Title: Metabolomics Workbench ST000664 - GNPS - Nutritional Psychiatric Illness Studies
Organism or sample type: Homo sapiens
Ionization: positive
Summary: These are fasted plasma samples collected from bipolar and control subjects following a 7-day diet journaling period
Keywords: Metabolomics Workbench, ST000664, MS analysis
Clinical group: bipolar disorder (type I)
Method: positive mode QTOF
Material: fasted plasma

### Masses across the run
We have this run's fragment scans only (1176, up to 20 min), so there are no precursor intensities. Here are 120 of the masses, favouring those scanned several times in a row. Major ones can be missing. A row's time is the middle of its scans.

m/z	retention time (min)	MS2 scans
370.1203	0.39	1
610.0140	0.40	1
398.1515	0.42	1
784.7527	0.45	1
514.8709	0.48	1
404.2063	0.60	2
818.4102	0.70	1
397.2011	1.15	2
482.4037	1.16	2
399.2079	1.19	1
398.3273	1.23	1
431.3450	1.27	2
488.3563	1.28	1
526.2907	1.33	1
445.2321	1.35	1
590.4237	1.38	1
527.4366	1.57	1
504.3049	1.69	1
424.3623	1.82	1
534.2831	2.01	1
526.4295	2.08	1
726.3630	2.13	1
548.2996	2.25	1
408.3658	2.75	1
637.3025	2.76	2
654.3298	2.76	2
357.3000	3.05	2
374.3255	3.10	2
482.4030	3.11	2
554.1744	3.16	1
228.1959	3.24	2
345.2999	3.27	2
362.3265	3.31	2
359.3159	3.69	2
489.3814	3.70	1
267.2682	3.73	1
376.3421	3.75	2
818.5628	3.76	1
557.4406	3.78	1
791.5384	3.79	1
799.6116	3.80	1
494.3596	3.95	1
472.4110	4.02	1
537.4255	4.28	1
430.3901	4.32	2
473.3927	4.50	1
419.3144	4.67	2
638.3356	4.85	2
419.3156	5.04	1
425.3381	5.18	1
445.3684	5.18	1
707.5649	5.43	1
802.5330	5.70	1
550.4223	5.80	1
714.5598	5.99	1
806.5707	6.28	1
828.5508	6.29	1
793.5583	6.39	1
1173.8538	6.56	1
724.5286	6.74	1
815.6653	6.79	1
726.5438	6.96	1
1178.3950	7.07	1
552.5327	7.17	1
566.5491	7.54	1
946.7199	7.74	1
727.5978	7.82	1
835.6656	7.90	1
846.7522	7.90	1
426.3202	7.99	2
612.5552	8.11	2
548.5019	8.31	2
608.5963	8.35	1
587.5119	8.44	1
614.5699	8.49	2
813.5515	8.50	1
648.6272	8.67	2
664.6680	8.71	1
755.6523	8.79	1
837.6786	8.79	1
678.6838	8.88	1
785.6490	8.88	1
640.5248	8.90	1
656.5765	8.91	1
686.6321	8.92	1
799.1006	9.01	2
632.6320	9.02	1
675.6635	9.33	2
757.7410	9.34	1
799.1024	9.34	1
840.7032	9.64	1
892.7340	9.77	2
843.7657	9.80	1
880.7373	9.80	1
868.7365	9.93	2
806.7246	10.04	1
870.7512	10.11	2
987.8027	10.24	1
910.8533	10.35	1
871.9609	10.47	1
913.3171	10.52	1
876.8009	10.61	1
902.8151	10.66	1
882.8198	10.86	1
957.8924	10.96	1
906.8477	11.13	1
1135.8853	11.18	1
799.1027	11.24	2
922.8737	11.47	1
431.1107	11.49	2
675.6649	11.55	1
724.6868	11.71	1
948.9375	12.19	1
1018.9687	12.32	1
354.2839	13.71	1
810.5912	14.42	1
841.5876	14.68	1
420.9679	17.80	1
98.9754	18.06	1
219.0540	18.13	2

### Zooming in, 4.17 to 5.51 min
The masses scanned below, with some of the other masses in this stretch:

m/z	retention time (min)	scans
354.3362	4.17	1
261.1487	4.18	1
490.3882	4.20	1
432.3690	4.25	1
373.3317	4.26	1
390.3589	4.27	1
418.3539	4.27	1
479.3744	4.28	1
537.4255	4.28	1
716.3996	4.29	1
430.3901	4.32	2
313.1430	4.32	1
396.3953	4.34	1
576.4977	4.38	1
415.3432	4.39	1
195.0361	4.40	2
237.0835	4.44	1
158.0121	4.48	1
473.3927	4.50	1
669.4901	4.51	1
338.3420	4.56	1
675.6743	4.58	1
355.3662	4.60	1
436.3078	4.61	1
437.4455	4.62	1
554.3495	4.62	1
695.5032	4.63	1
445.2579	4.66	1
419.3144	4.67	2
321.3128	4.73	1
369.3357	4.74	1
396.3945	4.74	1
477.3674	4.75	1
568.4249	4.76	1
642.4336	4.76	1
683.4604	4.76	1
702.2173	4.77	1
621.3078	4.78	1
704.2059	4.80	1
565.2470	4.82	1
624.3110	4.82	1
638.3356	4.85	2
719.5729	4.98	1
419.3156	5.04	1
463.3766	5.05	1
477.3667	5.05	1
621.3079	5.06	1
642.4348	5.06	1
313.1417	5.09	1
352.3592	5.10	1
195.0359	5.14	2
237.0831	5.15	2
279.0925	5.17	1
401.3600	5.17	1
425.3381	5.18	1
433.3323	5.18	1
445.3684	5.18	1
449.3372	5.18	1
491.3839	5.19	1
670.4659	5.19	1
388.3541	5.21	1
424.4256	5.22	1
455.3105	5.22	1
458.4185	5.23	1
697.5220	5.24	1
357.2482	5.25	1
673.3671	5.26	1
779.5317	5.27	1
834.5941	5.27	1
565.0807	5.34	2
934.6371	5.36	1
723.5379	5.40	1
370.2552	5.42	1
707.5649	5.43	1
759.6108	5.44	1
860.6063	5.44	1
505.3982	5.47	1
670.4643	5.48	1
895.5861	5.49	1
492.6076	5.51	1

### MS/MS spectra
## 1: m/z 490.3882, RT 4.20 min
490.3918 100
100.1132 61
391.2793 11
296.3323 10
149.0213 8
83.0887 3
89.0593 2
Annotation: Likely formula C30H51NO4 ([M+H]+, ion C30H52NO4+). (p = 0.86).
Assigned peaks:
- m/z 100.1132 C6H14N+
- m/z 296.3323 C20H42N+ (C10H10O4 lost)
- m/z 490.3918 C30H52NO4+ (precursor)

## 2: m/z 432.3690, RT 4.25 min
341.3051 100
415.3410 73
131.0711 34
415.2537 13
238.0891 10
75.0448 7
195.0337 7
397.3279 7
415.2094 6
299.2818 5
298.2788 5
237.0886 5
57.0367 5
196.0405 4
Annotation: Ion formula probably C24H50NO5+.
Assigned peaks:
- m/z 75.0448 C3H7O2+
- m/z 131.0711 C6H11O3+
- m/z 341.3051 C21H41O3+ (C3H9NO2 lost)
- m/z 415.3410 C24H47O5+ (NH3 lost)

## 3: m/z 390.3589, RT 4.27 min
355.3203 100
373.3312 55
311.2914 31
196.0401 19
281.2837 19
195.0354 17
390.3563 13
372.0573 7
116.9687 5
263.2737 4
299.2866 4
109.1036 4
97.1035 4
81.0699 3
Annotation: Likely formula C22H44O4 ([M+NH4]+, ion C22H48NO4+). (p = 0.99). Likely class: Glycerolipids.
Assigned peaks:
- m/z 263.2737 C19H35+
- m/z 281.2837 C19H37O+
- m/z 355.3203 C22H43O3+ (H2O + NH3 lost)
- m/z 373.3312 C22H45O4+ (NH3 lost)
- m/z 390.3563 C22H48NO4+ (precursor)

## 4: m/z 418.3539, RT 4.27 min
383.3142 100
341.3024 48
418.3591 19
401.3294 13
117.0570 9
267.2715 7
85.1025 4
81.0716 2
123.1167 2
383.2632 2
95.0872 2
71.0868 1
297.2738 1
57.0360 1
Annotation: Likely formula C23H44O5 ([M+NH4]+, ion C23H48NO5+). (p = 0.99). Likely class: Glycerolipids.
Assigned peaks:
- m/z 383.3142 C23H43O4+ (H2O + NH3 lost)
- m/z 401.3294 C23H45O5+ (NH3 lost)

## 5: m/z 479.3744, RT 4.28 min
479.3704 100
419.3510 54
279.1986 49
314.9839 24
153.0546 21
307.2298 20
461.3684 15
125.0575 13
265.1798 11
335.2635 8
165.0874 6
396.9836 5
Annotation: Ion formula probably C29H51O5+. This scan alone may not settle the call.

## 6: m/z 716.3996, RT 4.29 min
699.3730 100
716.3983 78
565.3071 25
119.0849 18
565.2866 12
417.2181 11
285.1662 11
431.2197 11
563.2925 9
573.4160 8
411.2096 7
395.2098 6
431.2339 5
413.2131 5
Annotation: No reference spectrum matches. Formula candidates: C43H53F3N3O3+ 0.09. Mass differences fit NH3 to 699.3730.

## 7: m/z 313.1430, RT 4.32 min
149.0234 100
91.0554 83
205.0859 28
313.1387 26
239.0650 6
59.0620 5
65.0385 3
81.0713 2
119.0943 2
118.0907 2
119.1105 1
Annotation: Likely Benzyl butyl phthalate, CCCCOC(=O)c1ccccc1C(=O)OCc1ccccc1 or a close isomer (C19H20O4, [M+H]+). (p = 0.81).
Assigned peaks:
- m/z 91.0554 C7H7+
- m/z 149.0234 C8H5O3+ (C11H16O lost)
- m/z 205.0859 C12H13O3+ (C7H8O lost)
Structure candidates for C19H20O4 [M+H]+, most likely first:
- Benzyl butyl phthalate, CCCCOC(=O)c1ccccc1C(=O)OCc1ccccc1 0.46
- something else 0.54

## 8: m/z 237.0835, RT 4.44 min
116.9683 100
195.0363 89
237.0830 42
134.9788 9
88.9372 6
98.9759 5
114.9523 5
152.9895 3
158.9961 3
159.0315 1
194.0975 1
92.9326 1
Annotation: Reads as inorganic or metal-containing ion. (p = 0.93)

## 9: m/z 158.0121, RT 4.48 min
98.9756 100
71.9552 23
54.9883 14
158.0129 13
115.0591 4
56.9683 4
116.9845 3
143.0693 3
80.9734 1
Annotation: Reads as inorganic or metal-containing ion. (p = 0.80)

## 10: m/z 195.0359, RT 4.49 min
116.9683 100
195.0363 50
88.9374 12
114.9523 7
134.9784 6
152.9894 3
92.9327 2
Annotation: Reads as inorganic or metal-containing ion. (p = 0.80)

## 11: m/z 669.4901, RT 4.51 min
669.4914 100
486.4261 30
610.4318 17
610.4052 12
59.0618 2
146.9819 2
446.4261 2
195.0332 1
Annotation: Ion formula probably C35H71N2NaO6P+. This scan alone may not settle the call. (p = 0.71).
Assigned peaks:
- m/z 146.9819 C2H5NaO4P+
- m/z 669.4914 C35H71N2NaO6P+ (precursor)

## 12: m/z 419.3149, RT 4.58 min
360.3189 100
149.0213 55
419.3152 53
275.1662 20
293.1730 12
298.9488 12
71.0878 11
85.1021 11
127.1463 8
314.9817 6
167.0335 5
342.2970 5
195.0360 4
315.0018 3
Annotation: The ion is C26H43O4+. This scan alone may not settle the call. Much of the strong signal is not assigned to this ion.

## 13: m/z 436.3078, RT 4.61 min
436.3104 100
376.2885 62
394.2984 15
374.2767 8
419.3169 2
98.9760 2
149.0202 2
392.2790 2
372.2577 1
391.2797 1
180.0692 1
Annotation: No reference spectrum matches. No formula scored well. Mass differences fit C2H2O to 394.2984, C2H4O2 to 376.2885.

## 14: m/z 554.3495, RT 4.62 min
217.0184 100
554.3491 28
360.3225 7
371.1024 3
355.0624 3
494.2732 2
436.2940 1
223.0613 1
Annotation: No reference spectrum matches. Formula candidates: C30H52NO6S+ 0.11.

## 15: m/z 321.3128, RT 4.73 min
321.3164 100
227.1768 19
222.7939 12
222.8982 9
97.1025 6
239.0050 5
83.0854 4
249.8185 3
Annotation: Ion formula probably C22H41O+. This scan alone may not settle the call.

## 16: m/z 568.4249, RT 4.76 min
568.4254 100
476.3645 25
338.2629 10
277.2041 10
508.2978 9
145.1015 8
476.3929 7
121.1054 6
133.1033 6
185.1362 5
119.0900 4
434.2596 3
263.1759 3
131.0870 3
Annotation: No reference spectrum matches. No formula scored well. Low-mass fragments fit 145.1015 C11H13+.

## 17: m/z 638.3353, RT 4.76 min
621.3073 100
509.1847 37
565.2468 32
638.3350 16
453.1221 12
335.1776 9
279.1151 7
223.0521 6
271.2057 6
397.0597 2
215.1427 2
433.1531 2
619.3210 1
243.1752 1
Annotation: Ion formula probably C33H54NO7P2+. (p = 0.59).
Assigned peaks:
- m/z 223.0521 C11H12O3P+
- m/z 271.2057 C19H27O+
- m/z 453.1221 C21H27O7P2+ (C12H27N lost)
- m/z 509.1847 C25H35O7P2+ (C8H19N lost)
- m/z 565.2468 C29H43O7P2+ (C4H11N lost)
- m/z 621.3073 C33H51O7P2+ (NH3 lost)
- m/z 638.3350 C33H54NO7P2+ (precursor)
Structure candidates for C33H50O7P2 [M+NH4]+, most likely first:
- CC(C)(C)c1ccc(OP2OCC3(CO2)COP(=O)(Oc2ccc(C(C)(C)C)cc2C(C)(C)C)OC3)c(C(C)(C)C)c1 0.39
- something else 0.61

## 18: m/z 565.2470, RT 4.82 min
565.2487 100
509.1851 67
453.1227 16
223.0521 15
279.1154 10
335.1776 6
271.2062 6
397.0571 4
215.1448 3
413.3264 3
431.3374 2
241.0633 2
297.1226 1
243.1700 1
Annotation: Ion formula probably C29H43O7P2+. (p = 0.58).
Assigned peaks:
- m/z 215.1448 C15H19O+
- m/z 223.0521 C11H12O3P+
- m/z 271.2062 C19H27O+
- m/z 453.1227 C21H27O7P2+ (C8H16 lost)
- m/z 509.1851 C25H35O7P2+ (C4H8 lost)
- m/z 565.2487 C29H43O7P2+ (precursor)

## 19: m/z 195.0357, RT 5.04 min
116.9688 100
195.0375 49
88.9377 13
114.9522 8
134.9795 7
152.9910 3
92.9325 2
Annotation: Reads as inorganic or metal-containing ion. (p = 0.80)

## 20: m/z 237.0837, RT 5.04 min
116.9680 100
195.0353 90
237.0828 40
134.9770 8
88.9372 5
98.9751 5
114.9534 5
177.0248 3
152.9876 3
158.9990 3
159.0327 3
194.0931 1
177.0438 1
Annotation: Reads as inorganic or metal-containing ion. (p = 0.93)

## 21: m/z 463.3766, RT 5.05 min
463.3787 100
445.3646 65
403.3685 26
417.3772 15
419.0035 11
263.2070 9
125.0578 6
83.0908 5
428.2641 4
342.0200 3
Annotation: Ion formula probably C29H51O4+. This scan alone may not settle the call.

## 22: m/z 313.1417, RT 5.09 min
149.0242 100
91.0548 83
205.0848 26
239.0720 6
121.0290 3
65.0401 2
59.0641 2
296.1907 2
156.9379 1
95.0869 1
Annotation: Likely Benzyl butyl phthalate, CCCCOC(=O)c1ccccc1C(=O)OCc1ccccc1 or a close isomer (C19H20O4, [M+H]+). (p = 0.81). Likely class: Benzene and substituted derivatives.
Assigned peaks:
- m/z 91.0548 C7H7+
- m/z 149.0242 C8H5O3+ (C11H16O lost)
- m/z 205.0848 C12H13O3+ (C7H8O lost)
- m/z 239.0720 C15H11O3+ (C4H10O lost)
Structure candidates for C19H20O4 [M+H]+, most likely first:
- Benzyl butyl phthalate, CCCCOC(=O)c1ccccc1C(=O)OCc1ccccc1 0.46
- something else 0.54

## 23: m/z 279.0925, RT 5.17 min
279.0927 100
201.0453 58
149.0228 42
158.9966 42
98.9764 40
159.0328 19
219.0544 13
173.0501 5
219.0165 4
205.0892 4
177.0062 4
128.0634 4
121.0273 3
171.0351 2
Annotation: Triphenylphosphine oxide, O=P(c1ccccc1)(c1ccccc1)c1ccccc1 or a close isomer (C18H15OP, [M+H]+).

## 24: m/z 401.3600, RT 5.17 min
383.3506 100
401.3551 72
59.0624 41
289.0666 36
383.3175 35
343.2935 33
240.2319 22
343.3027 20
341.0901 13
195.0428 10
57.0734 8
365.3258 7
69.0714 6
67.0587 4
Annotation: Ion formula probably C24H49O4+. This scan alone may not settle the call.

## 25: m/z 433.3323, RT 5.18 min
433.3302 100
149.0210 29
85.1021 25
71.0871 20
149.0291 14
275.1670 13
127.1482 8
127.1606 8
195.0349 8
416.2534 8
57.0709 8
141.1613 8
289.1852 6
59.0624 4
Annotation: The ion is C27H45O4+. This scan alone may not settle the call.

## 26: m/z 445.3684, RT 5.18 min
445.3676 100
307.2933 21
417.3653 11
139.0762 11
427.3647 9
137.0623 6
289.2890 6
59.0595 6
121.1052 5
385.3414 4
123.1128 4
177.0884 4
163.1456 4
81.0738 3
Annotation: The ion is C29H49O3+. This scan alone may not settle the call.

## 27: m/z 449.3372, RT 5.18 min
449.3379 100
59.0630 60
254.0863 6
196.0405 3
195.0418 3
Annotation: Ion formula probably C29H46NaO2+. This ion alone may not settle the call.

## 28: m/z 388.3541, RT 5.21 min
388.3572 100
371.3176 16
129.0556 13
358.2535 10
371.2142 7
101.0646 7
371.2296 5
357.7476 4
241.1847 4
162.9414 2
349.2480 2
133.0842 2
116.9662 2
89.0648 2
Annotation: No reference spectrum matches. No formula scored well. Low-mass fragments fit 129.0556 C6H9O3+.

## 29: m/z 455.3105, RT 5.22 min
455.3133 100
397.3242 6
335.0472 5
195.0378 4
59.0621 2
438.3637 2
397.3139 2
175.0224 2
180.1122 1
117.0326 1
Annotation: Ion formula probably C27H44NaO4+. This ion alone may not settle the call.

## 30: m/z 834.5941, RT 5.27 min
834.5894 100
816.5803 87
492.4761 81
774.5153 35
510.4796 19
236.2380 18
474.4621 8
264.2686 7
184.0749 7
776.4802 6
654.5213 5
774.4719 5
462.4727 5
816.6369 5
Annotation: Tentatively the lipid Hex2Cer 32:1;O2 (C44H83NO13, [M+H]+). (p = 0.56).
Assigned peaks:
- m/z 184.0749 C12H10NO+
- m/z 236.2380 C16H30N+
- m/z 264.2686 C18H34N+
- m/z 492.4761 C32H62NO2+
- m/z 774.5153 C41H74O13+•
- m/z 816.5803 C44H82NO12+ (H2O lost)
- m/z 834.5894 C44H84NO13+ (precursor)

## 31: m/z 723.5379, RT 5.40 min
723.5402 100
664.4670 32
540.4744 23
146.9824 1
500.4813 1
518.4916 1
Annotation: Tentatively the lipid SM 34:2;O2 (C39H77N2O6P, [M+Na]+). (p = 0.55).
Assigned peaks:
- m/z 664.4670 C36H68NNaO6P+ (C3H9N lost)
- m/z 723.5402 C39H77N2NaO6P+ (precursor)

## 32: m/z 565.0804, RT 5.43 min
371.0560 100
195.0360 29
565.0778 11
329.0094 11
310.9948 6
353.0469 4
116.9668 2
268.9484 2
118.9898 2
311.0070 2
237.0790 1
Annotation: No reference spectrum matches. Formula candidates: C16H27N2O16P2+ 0.12.

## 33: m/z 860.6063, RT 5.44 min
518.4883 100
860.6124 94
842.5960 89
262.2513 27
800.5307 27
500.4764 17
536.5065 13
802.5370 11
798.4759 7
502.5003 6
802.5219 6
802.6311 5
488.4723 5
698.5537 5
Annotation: The ion is C46H86NO13+. (p = 1.00). Likely class: Sphingolipids.
Assigned peaks:
- m/z 262.2513 C18H32N+
- m/z 502.5003 C34H64NO+
- m/z 536.5065 C34H66NO3+
- m/z 698.5537 C40H76NO8+ (C6H10O5 lost)
- m/z 800.5307 C43H76O13+•
- m/z 802.5370 C42H76NO13+ (C4H10 lost)
- m/z 842.5960 C46H84NO12+ (H2O lost)
- m/z 860.6124 C46H86NO13+ (precursor)

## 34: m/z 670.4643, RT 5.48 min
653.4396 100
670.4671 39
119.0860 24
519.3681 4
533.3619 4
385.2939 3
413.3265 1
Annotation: Likely formula C40H60O7 ([M+NH4]+, ion C40H64NO7+). (p = 0.79).
Assigned peaks:
- m/z 119.0860 C9H11+
- m/z 519.3681 C31H51O6+ (C9H13NO lost)
- m/z 653.4396 C40H61O7+ (NH3 lost)
- m/z 670.4671 C40H64NO7+ (precursor)

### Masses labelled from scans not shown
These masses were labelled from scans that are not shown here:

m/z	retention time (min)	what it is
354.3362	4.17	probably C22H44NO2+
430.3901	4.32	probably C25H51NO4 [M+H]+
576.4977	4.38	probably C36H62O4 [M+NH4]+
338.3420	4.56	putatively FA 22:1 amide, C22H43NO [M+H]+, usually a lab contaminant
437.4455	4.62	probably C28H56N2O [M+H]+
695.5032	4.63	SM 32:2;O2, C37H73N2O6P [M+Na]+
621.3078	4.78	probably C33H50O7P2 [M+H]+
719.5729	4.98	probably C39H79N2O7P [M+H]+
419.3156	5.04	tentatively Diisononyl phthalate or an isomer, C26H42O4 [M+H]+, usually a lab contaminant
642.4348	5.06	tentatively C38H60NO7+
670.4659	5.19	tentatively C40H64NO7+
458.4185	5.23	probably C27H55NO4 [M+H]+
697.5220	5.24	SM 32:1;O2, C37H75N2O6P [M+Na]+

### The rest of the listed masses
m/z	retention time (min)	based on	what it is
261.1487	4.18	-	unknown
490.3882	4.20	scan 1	probably C30H51NO4 [M+H]+
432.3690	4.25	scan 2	tentatively C24H50NO5+
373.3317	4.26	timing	probably [M+H]+ of the molecule that gives 390.3589 (C22H44O4)
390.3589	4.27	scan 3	probably C22H44O4 [M+NH4]+
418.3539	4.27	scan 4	probably C23H44O5 [M+NH4]+
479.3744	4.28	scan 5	tentatively C29H51O5+
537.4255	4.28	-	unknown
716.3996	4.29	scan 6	unknown
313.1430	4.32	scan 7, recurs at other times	likely Benzyl butyl phthalate or an isomer, C19H20O4 [M+H]+, usually a lab contaminant (perhaps background, or a peak's tail)
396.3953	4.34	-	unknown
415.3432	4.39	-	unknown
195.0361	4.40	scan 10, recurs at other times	probably an inorganic or metal-containing ion (perhaps background, or a peak's tail)
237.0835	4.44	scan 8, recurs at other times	probably an inorganic or metal-containing ion (perhaps background, or a peak's tail)
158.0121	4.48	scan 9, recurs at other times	probably an inorganic or metal-containing ion (perhaps background, or a peak's tail)
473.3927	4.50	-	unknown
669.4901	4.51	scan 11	tentatively C35H71N2NaO6P+
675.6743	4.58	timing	probably [2M+H]+ of the molecule that gives 338.3420 (putatively FA 22:1 amide), usually a lab contaminant
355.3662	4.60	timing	probably [M+NH4]+ of the molecule that gives 338.3420 (putatively FA 22:1 amide), usually a lab contaminant
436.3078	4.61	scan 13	unknown
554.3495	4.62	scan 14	unknown
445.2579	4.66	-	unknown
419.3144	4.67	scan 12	probably C26H43O4+ (the spectrum may be mixed)
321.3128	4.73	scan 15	tentatively C22H41O+
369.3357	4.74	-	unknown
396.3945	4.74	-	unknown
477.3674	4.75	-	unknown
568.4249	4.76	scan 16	unknown
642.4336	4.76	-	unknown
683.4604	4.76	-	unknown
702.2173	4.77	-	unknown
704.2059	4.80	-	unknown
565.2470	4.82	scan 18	tentatively C29H43O7P2+
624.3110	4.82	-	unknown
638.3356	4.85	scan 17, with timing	probably [M+NH4]+ of the molecule that gives 621.3078 (C33H50O7P2)
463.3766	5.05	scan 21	tentatively C29H51O4+
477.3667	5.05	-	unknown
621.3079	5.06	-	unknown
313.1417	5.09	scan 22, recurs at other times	likely Benzyl butyl phthalate or an isomer, C19H20O4 [M+H]+, usually a lab contaminant (perhaps background, or a peak's tail)
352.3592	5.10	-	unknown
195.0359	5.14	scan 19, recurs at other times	probably an inorganic or metal-containing ion (perhaps background, or a peak's tail)
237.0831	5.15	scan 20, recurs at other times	probably an inorganic or metal-containing ion (perhaps background, or a peak's tail)
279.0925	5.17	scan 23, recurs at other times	likely Triphenylphosphine oxide or an isomer, C18H15OP [M+H]+, usually a lab contaminant (perhaps background, or a peak's tail)
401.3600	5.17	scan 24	tentatively C24H49O4+
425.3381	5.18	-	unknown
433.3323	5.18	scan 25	probably C27H45O4+
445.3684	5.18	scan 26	probably C29H49O3+
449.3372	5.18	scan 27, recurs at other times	tentatively C29H46NaO2+ (perhaps background, or a peak's tail)
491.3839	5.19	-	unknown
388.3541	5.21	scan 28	unknown
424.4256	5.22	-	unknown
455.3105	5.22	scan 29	tentatively C27H44NaO4+
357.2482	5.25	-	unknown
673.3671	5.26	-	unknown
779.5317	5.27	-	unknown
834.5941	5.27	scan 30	tentatively Hex2Cer 32:1;O2, C44H83NO13 [M+H]+
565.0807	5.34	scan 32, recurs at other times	unknown (perhaps background, or a peak's tail)
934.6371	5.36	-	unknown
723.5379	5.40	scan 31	tentatively SM 34:2;O2, C39H77N2O6P [M+Na]+
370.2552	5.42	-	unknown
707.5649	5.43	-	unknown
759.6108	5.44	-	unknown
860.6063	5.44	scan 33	C46H86NO13+
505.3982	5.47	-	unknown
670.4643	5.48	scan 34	probably C40H60O7 [M+NH4]+
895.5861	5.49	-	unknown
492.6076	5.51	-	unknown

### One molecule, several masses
- At 4.27 min, 2 masses probably come from one molecule, C22H44O4: 390.3589 [M+NH4]+ and 373.3317 [M+H]+.
- At 4.56 min, 3 masses probably come from one molecule, putatively FA 22:1 amide (C22H43NO), usually a lab contaminant: 338.3420 [M+H]+, 355.3662 [M+NH4]+ and 675.6743 [2M+H]+.
- At 4.78 min, 2 masses probably come from one molecule, C33H50O7P2: 621.3078 [M+H]+ and 638.3356 [M+NH4]+.